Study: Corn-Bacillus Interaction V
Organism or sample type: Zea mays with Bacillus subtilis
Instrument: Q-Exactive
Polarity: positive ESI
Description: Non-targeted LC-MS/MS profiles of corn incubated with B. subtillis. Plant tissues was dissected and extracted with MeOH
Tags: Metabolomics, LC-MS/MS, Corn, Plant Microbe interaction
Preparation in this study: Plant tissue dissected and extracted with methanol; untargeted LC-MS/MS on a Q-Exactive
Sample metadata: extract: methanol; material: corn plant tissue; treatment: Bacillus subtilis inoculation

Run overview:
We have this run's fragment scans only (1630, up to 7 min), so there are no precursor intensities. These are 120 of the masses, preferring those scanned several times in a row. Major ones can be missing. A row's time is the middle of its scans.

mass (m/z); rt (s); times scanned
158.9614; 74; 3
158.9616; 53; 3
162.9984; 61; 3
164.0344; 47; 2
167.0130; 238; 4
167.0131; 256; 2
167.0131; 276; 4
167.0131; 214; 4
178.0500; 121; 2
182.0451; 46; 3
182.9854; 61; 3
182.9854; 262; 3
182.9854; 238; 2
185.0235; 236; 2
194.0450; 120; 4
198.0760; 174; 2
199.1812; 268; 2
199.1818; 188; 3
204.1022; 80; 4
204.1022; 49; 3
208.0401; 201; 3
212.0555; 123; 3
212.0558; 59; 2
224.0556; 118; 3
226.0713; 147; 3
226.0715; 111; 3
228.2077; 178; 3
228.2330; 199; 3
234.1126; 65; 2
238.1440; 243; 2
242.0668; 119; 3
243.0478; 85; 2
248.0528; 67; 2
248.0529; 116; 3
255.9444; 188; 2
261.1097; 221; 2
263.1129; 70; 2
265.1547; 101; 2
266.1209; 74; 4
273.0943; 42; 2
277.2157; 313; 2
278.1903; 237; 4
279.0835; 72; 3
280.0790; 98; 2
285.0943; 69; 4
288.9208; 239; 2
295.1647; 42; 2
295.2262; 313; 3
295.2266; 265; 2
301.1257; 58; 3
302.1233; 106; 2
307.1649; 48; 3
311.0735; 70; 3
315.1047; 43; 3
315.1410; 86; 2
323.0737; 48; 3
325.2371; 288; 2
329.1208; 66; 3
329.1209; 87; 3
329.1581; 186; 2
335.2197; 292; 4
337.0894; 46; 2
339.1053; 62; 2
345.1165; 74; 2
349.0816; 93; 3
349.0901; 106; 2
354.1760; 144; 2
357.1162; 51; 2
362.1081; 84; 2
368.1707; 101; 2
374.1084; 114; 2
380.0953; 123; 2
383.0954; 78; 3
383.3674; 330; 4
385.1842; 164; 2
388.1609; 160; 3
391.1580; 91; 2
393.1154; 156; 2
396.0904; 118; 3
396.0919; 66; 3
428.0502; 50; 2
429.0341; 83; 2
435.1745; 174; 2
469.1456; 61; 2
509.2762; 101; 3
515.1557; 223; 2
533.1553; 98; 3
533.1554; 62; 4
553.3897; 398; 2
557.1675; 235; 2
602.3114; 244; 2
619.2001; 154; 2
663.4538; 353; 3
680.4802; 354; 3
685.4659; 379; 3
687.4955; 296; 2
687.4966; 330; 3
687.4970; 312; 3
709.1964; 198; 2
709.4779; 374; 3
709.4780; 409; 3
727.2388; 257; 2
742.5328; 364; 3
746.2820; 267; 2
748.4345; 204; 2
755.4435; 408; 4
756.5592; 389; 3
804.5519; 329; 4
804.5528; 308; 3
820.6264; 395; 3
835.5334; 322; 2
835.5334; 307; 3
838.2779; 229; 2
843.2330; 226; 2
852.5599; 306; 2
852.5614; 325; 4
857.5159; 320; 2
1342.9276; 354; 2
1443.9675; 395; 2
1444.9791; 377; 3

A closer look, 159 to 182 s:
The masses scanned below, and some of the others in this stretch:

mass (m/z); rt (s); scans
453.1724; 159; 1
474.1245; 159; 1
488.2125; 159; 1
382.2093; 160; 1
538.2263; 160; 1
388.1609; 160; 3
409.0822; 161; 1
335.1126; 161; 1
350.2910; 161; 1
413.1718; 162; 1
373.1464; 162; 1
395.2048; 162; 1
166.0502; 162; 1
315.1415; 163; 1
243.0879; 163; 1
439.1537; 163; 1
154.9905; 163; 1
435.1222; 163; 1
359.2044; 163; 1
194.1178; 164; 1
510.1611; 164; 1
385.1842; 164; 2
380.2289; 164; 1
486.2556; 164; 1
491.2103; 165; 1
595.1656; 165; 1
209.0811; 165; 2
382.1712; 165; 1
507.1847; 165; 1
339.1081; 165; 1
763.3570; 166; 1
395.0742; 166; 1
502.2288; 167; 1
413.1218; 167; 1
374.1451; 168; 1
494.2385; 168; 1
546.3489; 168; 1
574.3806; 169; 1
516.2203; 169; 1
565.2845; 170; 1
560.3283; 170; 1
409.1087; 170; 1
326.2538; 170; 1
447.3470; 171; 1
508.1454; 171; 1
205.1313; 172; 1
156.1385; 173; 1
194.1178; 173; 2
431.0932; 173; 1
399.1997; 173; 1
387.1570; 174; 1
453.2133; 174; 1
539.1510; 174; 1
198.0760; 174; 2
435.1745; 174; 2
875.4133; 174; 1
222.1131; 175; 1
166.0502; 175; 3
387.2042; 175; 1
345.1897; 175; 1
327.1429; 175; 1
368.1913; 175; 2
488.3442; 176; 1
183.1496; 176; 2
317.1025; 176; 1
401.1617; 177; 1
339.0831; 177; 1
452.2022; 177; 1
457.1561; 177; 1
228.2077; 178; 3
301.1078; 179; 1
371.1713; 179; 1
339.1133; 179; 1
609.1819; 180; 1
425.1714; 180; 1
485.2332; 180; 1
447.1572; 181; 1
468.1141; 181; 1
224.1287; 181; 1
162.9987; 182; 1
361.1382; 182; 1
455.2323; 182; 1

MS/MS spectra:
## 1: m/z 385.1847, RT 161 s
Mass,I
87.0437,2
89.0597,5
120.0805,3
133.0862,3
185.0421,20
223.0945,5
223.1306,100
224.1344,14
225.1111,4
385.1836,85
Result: C17H30NaO8+; most likely C17H30O8 as [M+Na]+. No structure assigned. Class: Fatty Acyls.

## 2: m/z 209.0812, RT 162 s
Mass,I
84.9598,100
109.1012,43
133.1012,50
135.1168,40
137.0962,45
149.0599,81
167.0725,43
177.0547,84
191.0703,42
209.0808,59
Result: Neutral losses: H2O to 191.0703, CH4O to 177.0547, C2H4O2 to 149.0599. Assigned ions: 191.0703 C11H11O3+, 177.0547 C10H9O3+, 149.0599 C9H9O2+, 137.0962 C9H13O+, 109.1012 C8H13+. Ion formula C11H13O4+; adduct and structure open.
Ranked candidates for C11H12O4 [M+H]+:
  8% Sinapaldehyde, COc1cc(C=CC=O)cc(OC)c1O
  8% Methyl ferulate, COC(=O)C=Cc1ccc(O)c(OC)c1
  84% not listed

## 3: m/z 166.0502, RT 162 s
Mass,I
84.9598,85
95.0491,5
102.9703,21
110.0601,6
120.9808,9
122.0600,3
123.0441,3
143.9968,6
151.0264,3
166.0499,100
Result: Probably not a sample metabolite as such: calcium adduct ion, CaC2H12N3O3+.

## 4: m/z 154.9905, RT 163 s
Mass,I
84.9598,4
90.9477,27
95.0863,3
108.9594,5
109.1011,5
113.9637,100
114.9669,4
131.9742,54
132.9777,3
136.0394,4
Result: Reads as inorganic or metal-containing ion.

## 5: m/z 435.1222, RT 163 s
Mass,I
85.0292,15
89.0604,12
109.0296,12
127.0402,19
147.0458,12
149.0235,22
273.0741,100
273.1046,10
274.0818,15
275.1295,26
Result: Fragments with one fitting formula: 89.0604 C4H9O2+, 85.0292 C4H5O2+.

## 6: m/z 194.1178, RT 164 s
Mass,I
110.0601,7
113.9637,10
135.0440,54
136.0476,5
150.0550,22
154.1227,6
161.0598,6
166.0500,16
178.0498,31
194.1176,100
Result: Neutral losses: C3H9N to 135.0440. Assigned product ions: 150.0550 C8H8NO2+, 135.0440 C8H7O2+, 110.0601 C6H8NO+. C11H16NO2+; most likely C11H15NO2 as [M+H]+. No structure assigned.

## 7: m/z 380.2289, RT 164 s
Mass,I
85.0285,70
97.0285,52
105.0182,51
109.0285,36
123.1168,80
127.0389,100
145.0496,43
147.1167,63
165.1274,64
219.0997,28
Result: Elutes with scan 1, and together they fit one molecule, C17H30O8, as [M+Na]+ there and [M+NH4]+ here. So this ion is probably C17H34NO8+.

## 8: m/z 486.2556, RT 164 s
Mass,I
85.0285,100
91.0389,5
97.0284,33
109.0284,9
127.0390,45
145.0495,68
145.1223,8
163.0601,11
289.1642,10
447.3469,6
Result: C20H40NO12+; most likely C20H36O12 as [M+NH4]+. No structure assigned. Class: Fatty Acyls.

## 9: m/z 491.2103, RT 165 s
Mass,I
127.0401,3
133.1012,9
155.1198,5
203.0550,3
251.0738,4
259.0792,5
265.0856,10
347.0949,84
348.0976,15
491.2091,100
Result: Appears at about the same time as scan 8, and together they fit one molecule, C20H36O12, as [M+NH4]+ there and [M+Na]+ here. Assigned ions: 347.0949 C12H20NaO10+, 265.0856 C17H13O3+, 133.1012 C10H13+. Tentatively Nonioside C, CCCCCCCC(=O)OC1OC(COC2OC(CO)C(O)C(O)C2O)C(O)C(O)C1O or a related isomer (C20H36O12, [M+Na]+). Class: Fatty Acyls.

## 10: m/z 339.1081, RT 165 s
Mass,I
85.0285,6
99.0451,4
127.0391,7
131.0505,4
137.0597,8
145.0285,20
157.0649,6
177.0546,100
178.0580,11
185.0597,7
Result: Peaks explained: 185.0597 C12H9O2+, 177.0546 C10H9O3+, 145.0285 C9H5O2+, 137.0597 C8H9O2+, 127.0391 C6H7O3+, 85.0285 C4H5O2+. Ion formula C16H19O8+; adduct and structure open.

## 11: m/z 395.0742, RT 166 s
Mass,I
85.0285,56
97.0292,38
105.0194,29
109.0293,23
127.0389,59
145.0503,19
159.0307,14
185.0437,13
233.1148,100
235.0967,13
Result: Ion formula probably C21H15O8+. This scan alone may not settle the call.

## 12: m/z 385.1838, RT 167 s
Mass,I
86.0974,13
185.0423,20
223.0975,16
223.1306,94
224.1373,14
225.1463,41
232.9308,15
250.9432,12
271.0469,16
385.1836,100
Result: Neutral losses: C6H10O5 to 223.1306. Fragments with one fitting formula: 86.0974 C5H12N+.

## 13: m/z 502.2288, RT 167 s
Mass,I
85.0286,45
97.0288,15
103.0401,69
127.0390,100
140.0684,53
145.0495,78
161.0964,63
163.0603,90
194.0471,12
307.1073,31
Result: Peaks explained: 163.0603 C6H11O5+, 161.0964 C11H13O+, 145.0495 C6H9O4+, 127.0390 C6H7O3+. C23H36NO11+; most likely C23H32O11 as [M+NH4]+. No structure assigned.

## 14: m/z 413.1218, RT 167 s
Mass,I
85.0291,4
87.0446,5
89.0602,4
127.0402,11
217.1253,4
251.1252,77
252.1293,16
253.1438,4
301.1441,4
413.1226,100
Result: Ion formula probably C20H22NaO8+. This scan alone may not settle the call.

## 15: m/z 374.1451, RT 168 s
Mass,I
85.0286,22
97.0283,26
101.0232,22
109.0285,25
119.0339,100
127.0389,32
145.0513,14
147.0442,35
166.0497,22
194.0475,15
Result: Assigned product ions: 147.0442 C9H7O2+, 127.0389 C6H7O3+, 119.0339 C4H7O4+, 97.0283 C5H5O2+. Ion formula probably C16H24NO9+.

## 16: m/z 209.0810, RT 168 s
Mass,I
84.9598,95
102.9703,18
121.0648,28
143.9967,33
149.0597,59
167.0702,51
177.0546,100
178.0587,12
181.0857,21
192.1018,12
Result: Assigned product ions: 177.0546 C10H9O3+, 167.0702 C9H11O3+, 149.0597 C9H9O2+, 121.0648 C8H9O+. Ion formula C11H13O4+; adduct and structure open.

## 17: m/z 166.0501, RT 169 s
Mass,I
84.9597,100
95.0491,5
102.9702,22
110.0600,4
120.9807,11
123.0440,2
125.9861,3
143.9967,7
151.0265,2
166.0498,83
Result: Probably not a sample metabolite as such: calcium adduct ion, CaC2H12N3O3+.

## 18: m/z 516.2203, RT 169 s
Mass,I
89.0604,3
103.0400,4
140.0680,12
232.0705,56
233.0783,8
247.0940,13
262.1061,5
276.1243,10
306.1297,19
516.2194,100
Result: Assigned product ions: 306.1297 C14H21NNaO5+, 276.1243 C15H18NO4+, 247.0940 C12H16NaO4+, 140.0680 C5H11NNaO2+. C25H35NNaO9+; most likely C25H35NO9 as [M+Na]+. No structure assigned. Class: Benzene and substituted derivatives.
Ranked candidates for C25H35NO9 [M+Na]+:
  44% COc1cc(C(NCCO)C(CO)Oc2c(OC)cc(C=CCO)cc2OC)cc(OC)c1OC
  4% COc1cc(C(C(CO)Oc2c(OC)cc(C=CCO)cc2OC)N(C)CCO)cc(OC)c1O (in silico)
  52% not listed

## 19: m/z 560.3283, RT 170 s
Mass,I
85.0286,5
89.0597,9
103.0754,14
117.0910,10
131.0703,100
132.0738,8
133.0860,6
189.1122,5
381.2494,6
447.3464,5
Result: Peaks explained: 381.2494 C18H37O8+, 133.0860 C6H13O3+, 131.0703 C6H11O3+, 117.0910 C6H13O2+, 103.0754 C5H11O2+, 89.0597 C4H9O2+. Ion formula probably C24H50NO13+.

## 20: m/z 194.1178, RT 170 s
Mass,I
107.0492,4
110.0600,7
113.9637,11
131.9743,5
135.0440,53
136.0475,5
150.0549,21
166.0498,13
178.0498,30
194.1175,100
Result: Neutral losses: C3H9N to 135.0440. Peaks explained: 150.0549 C8H8NO2+, 135.0440 C8H7O2+, 110.0600 C6H8NO+. C11H16NO2+; most likely C11H15NO2 as [M+H]+. No structure assigned.

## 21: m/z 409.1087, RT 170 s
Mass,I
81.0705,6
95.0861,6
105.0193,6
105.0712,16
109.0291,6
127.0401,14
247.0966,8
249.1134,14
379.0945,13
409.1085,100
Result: Fragments with one fitting formula: 109.0291 C6H5O2+, 95.0861 C7H11+, 81.0705 C6H9+.

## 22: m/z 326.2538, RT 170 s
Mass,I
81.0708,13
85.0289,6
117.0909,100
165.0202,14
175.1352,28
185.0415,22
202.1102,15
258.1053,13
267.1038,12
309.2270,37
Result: Assigned ions: 309.2270 C15H33O6+, 117.0909 C6H13O2+. Ion formula C15H36NO6+; adduct and structure open. Class: Organooxygen compounds.

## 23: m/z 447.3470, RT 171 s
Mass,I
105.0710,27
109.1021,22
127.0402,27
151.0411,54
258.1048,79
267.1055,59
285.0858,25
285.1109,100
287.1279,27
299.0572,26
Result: Ion formula probably C28H47O4+. This scan alone may not settle the call. Some main peaks are unassigned, so the spectrum may be mixed.

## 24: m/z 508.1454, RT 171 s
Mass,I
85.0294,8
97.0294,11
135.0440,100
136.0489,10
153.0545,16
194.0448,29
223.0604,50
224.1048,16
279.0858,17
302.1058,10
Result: Ion formula probably C23H26NO12+.

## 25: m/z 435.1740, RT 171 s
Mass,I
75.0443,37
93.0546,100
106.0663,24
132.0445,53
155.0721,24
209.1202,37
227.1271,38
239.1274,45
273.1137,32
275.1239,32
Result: Fragments with one fitting formula: 93.0546 C3H9O3+, 75.0443 C3H7O2+.

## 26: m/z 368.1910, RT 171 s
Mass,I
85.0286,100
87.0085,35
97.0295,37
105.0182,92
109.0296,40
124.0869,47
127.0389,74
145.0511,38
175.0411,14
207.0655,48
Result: Fragment formulas: 127.0389 C6H7O3+, 105.0182 C3H5O4+, 87.0085 C3H3O3+, 85.0286 C4H5O2+. C15H30NO9+; most likely C15H26O9 as [M+NH4]+. No structure assigned. Class: Fatty Acyls.
Ranked candidates for C15H26O9 [M+NH4]+:
  18% CCCCCCOC1OC(COC(=O)CC(=O)O)C(O)C(O)C1O (in silico)
  82% not listed

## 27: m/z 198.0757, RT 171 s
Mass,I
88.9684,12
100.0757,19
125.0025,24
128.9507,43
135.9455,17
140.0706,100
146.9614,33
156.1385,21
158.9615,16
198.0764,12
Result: Ion formula probably C9H12NO4+. The call may need more than this one scan. Some main peaks are unassigned, so the spectrum may be mixed.

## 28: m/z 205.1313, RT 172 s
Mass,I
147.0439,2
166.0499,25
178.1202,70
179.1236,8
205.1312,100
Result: Neutral losses: HCN to 178.1202. Ion formula probably C10H18N2NaO+.

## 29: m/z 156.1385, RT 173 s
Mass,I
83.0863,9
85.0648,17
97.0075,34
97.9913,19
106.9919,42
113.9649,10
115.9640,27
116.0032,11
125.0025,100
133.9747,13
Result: Ion formula probably C9H18NO+. Possibly formed in the source. Some main peaks are unassigned, so the spectrum may be mixed.

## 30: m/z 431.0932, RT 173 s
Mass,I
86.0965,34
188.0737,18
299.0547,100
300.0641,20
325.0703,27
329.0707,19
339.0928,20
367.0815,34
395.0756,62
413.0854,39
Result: Peaks explained: 367.0815 C12H13FN8O3P+, 188.0737 C6H8F2N5+, 86.0965 C5H12N+. Precursor ion composition C14H15F3N8O3P+; no structure assigned.

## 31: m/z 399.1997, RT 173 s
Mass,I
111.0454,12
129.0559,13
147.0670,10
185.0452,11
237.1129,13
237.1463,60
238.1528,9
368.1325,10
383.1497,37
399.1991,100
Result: Neutral losses: C6H10O5 to 237.1463. Assigned product ions: 237.1463 C12H22NaO3+, 185.0452 C8H9O5+. Ion formula probably C18H32NaO8+.

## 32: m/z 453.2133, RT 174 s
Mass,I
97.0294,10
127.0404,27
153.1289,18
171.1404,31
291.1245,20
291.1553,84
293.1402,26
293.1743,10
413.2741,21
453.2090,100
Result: Assigned ions: 293.1743 C17H25O4+, 293.1402 C16H21O5+, 291.1553 C15H24NaO4+, 97.0294 C5H5O2+. C21H34NaO9+; most likely C21H34O9 as [M+Na]+. No structure assigned.

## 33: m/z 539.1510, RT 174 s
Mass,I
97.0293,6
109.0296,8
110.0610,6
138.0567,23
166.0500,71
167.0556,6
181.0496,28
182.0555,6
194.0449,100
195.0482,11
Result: Assigned product ions: 194.0449 C9H8NO4+, 181.0496 C9H9O4+, 166.0500 C8H8NO3+, 110.0610 C6H8NO+, 97.0293 C5H5O2+. Ion formula probably C23H27N2O13+.

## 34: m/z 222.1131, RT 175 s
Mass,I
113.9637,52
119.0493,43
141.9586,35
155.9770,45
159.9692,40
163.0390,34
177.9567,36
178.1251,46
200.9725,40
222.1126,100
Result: Neutral losses: C3H9N to 163.0390. Fragments: 163.0390 C9H7O3+, 119.0493 C8H7O+. Ion formula probably C12H16NO3+. Some main peaks are unassigned, so the spectrum may be mixed.

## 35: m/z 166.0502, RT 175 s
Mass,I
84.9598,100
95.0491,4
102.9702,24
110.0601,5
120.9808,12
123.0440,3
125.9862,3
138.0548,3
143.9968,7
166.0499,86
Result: Probably not a sample metabolite as such: calcium adduct ion, CaC2H12N3O3+.

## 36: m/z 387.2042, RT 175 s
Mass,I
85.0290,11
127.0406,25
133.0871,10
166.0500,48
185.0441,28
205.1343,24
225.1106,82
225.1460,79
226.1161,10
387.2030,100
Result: Fragments with one fitting formula: 85.0290 C4H5O2+.

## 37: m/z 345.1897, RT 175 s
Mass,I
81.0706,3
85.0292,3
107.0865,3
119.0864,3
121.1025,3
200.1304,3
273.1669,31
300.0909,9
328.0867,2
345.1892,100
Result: C15H30NaO7+; most likely C15H30O7 as [M+Na]+. No structure assigned. This scan alone may not settle the call.
Ranked candidates for C15H30O7 [M+Na]+:
  44% CCCCOCCOCCOCCOCCOCCC(=O)O
  56% not listed

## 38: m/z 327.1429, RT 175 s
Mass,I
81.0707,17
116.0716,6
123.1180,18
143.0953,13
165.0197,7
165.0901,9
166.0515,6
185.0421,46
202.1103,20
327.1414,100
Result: Neutral losses: C6H10O5 to 165.0901. Fragments with one fitting formula: 116.0716 C5H10NO2+, 81.0707 C6H9+.

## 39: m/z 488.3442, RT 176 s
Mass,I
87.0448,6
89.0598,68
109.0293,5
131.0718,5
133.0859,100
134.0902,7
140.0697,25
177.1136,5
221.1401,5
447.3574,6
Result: Ion formula C22H50NO10+; adduct and structure open. Class: Organooxygen compounds. This scan alone may not settle the call.

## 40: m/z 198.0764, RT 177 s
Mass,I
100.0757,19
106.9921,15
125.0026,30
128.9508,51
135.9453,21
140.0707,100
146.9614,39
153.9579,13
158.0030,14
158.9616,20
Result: Ion formula probably C9H12NO4+. The call may need more than this one scan. Some main peaks are unassigned, so the spectrum may be mixed.

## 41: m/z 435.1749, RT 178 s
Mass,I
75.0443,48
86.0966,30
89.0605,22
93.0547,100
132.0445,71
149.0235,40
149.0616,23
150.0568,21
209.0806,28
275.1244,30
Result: Ion formula probably C21H27N2O8+. This scan alone may not settle the call.
Ranked candidates for C21H26N2O8 [M+H]+:
  13% O=C(Nc1ccc(Cc2ccc(NC(=O)OCC(O)CO)cc2)cc1)OCC(O)CO (in silico)
  87% not listed

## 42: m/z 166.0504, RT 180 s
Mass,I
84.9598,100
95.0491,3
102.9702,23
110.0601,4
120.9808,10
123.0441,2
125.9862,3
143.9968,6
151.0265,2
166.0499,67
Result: Probably not a sample metabolite as such: calcium adduct ion, CaC2H12N3O3+.

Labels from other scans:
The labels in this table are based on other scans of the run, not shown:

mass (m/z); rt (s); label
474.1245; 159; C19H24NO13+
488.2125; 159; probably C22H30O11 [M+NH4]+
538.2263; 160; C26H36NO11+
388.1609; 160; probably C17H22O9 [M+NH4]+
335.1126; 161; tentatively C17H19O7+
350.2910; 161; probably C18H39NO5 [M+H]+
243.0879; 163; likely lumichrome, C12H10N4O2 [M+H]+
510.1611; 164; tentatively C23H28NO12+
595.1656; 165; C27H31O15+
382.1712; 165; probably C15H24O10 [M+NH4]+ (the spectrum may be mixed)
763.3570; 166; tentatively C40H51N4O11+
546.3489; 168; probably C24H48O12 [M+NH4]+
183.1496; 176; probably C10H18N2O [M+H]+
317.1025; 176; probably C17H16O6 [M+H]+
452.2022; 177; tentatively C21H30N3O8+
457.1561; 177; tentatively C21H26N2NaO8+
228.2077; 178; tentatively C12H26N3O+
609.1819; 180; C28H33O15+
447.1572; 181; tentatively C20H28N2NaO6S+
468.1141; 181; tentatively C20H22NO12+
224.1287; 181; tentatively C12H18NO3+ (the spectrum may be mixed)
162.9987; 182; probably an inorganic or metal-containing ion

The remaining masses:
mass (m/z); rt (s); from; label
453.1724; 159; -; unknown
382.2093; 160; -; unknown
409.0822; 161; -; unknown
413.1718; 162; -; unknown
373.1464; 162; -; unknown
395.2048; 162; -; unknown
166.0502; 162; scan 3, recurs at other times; probably a calcium adduct ion (perhaps background, or a peak's tail)
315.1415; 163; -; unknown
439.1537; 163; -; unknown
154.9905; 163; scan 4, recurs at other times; probably an inorganic or metal-containing ion (perhaps background, or a peak's tail)
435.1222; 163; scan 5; unknown
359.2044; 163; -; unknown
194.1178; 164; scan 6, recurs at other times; probably C11H15NO2 [M+H]+ (perhaps background, or a peak's tail)
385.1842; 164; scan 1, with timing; probably [M+Na]+ of the molecule that gives 380.2289 (C17H30O8)
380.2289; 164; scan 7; probably C17H30O8 [M+NH4]+
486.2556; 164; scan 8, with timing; probably [M+NH4]+ of the molecule that gives 491.2103 (tentatively Nonioside C or an isomer)
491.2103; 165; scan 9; tentatively Nonioside C or an isomer, C20H36O12 [M+Na]+
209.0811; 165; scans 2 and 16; C11H13O4+
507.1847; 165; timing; probably [M+K]+ of the molecule that gives 491.2103 (tentatively Nonioside C or an isomer)
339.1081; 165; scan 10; C16H19O8+
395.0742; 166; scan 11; tentatively C21H15O8+
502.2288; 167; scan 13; probably C23H32O11 [M+NH4]+
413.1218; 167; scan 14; tentatively C20H22NaO8+
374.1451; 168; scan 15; tentatively C16H24NO9+
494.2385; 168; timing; probably [M+H]+ of the molecule that gives 516.2203 (C25H35NO9)
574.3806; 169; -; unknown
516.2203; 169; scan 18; probably C25H35NO9 [M+Na]+
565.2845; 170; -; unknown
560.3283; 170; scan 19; tentatively C24H50NO13+
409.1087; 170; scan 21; unknown
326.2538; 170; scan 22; C15H36NO6+
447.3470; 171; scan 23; tentatively C28H47O4+ (the spectrum may be mixed)
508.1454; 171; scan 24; tentatively C23H26NO12+
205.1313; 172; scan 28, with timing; probably [M+Na]+ of the molecule that gives 183.1496 (C10H18N2O)
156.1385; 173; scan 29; tentatively C9H18NO+ (the spectrum may be mixed)
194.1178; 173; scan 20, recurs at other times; probably C11H15NO2 [M+H]+ (perhaps background, or a peak's tail)
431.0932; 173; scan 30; C14H15F3N8O3P+
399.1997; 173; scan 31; tentatively C18H32NaO8+
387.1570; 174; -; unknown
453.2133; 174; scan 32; probably C21H34O9 [M+Na]+
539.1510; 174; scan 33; tentatively C23H27N2O13+
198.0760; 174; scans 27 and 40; tentatively C9H12NO4+ (the spectrum may be mixed)
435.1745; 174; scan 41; tentatively C21H27N2O8+
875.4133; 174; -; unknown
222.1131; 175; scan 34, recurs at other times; tentatively C12H16NO3+ (the spectrum may be mixed) (perhaps background, or a peak's tail)
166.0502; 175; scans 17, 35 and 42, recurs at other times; probably a calcium adduct ion (perhaps background, or a peak's tail)
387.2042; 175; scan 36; unknown
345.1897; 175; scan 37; probably C15H30O7 [M+Na]+
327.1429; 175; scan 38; unknown
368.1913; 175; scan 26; probably C15H26O9 [M+NH4]+
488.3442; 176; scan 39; probably C22H50NO10+
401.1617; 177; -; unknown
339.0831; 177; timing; probably [M+Na]+ of the molecule that gives 317.1025 (C17H16O6)
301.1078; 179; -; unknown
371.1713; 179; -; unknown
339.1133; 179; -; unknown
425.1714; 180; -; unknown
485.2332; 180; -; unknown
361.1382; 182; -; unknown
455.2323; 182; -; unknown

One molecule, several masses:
- At 164 s, 2 masses probably come from one molecule, C17H30O8: 380.2289 [M+NH4]+ and 385.1842 [M+Na]+.
- At 165 s, 3 masses probably come from one molecule, tentatively Nonioside C or an isomer (C20H36O12): 491.2103 [M+Na]+, 486.2556 [M+NH4]+ and 507.1847 [M+K]+.
- At 169 s, 2 masses probably come from one molecule, C25H35NO9: 516.2203 [M+Na]+ and 494.2385 [M+H]+.
- At 176 s, 2 masses probably come from one molecule, C10H18N2O: 183.1496 [M+H]+ and 205.1313 [M+Na]+.
- At 176 s, 2 masses probably come from one molecule, C17H16O6: 317.1025 [M+H]+ and 339.0831 [M+Na]+.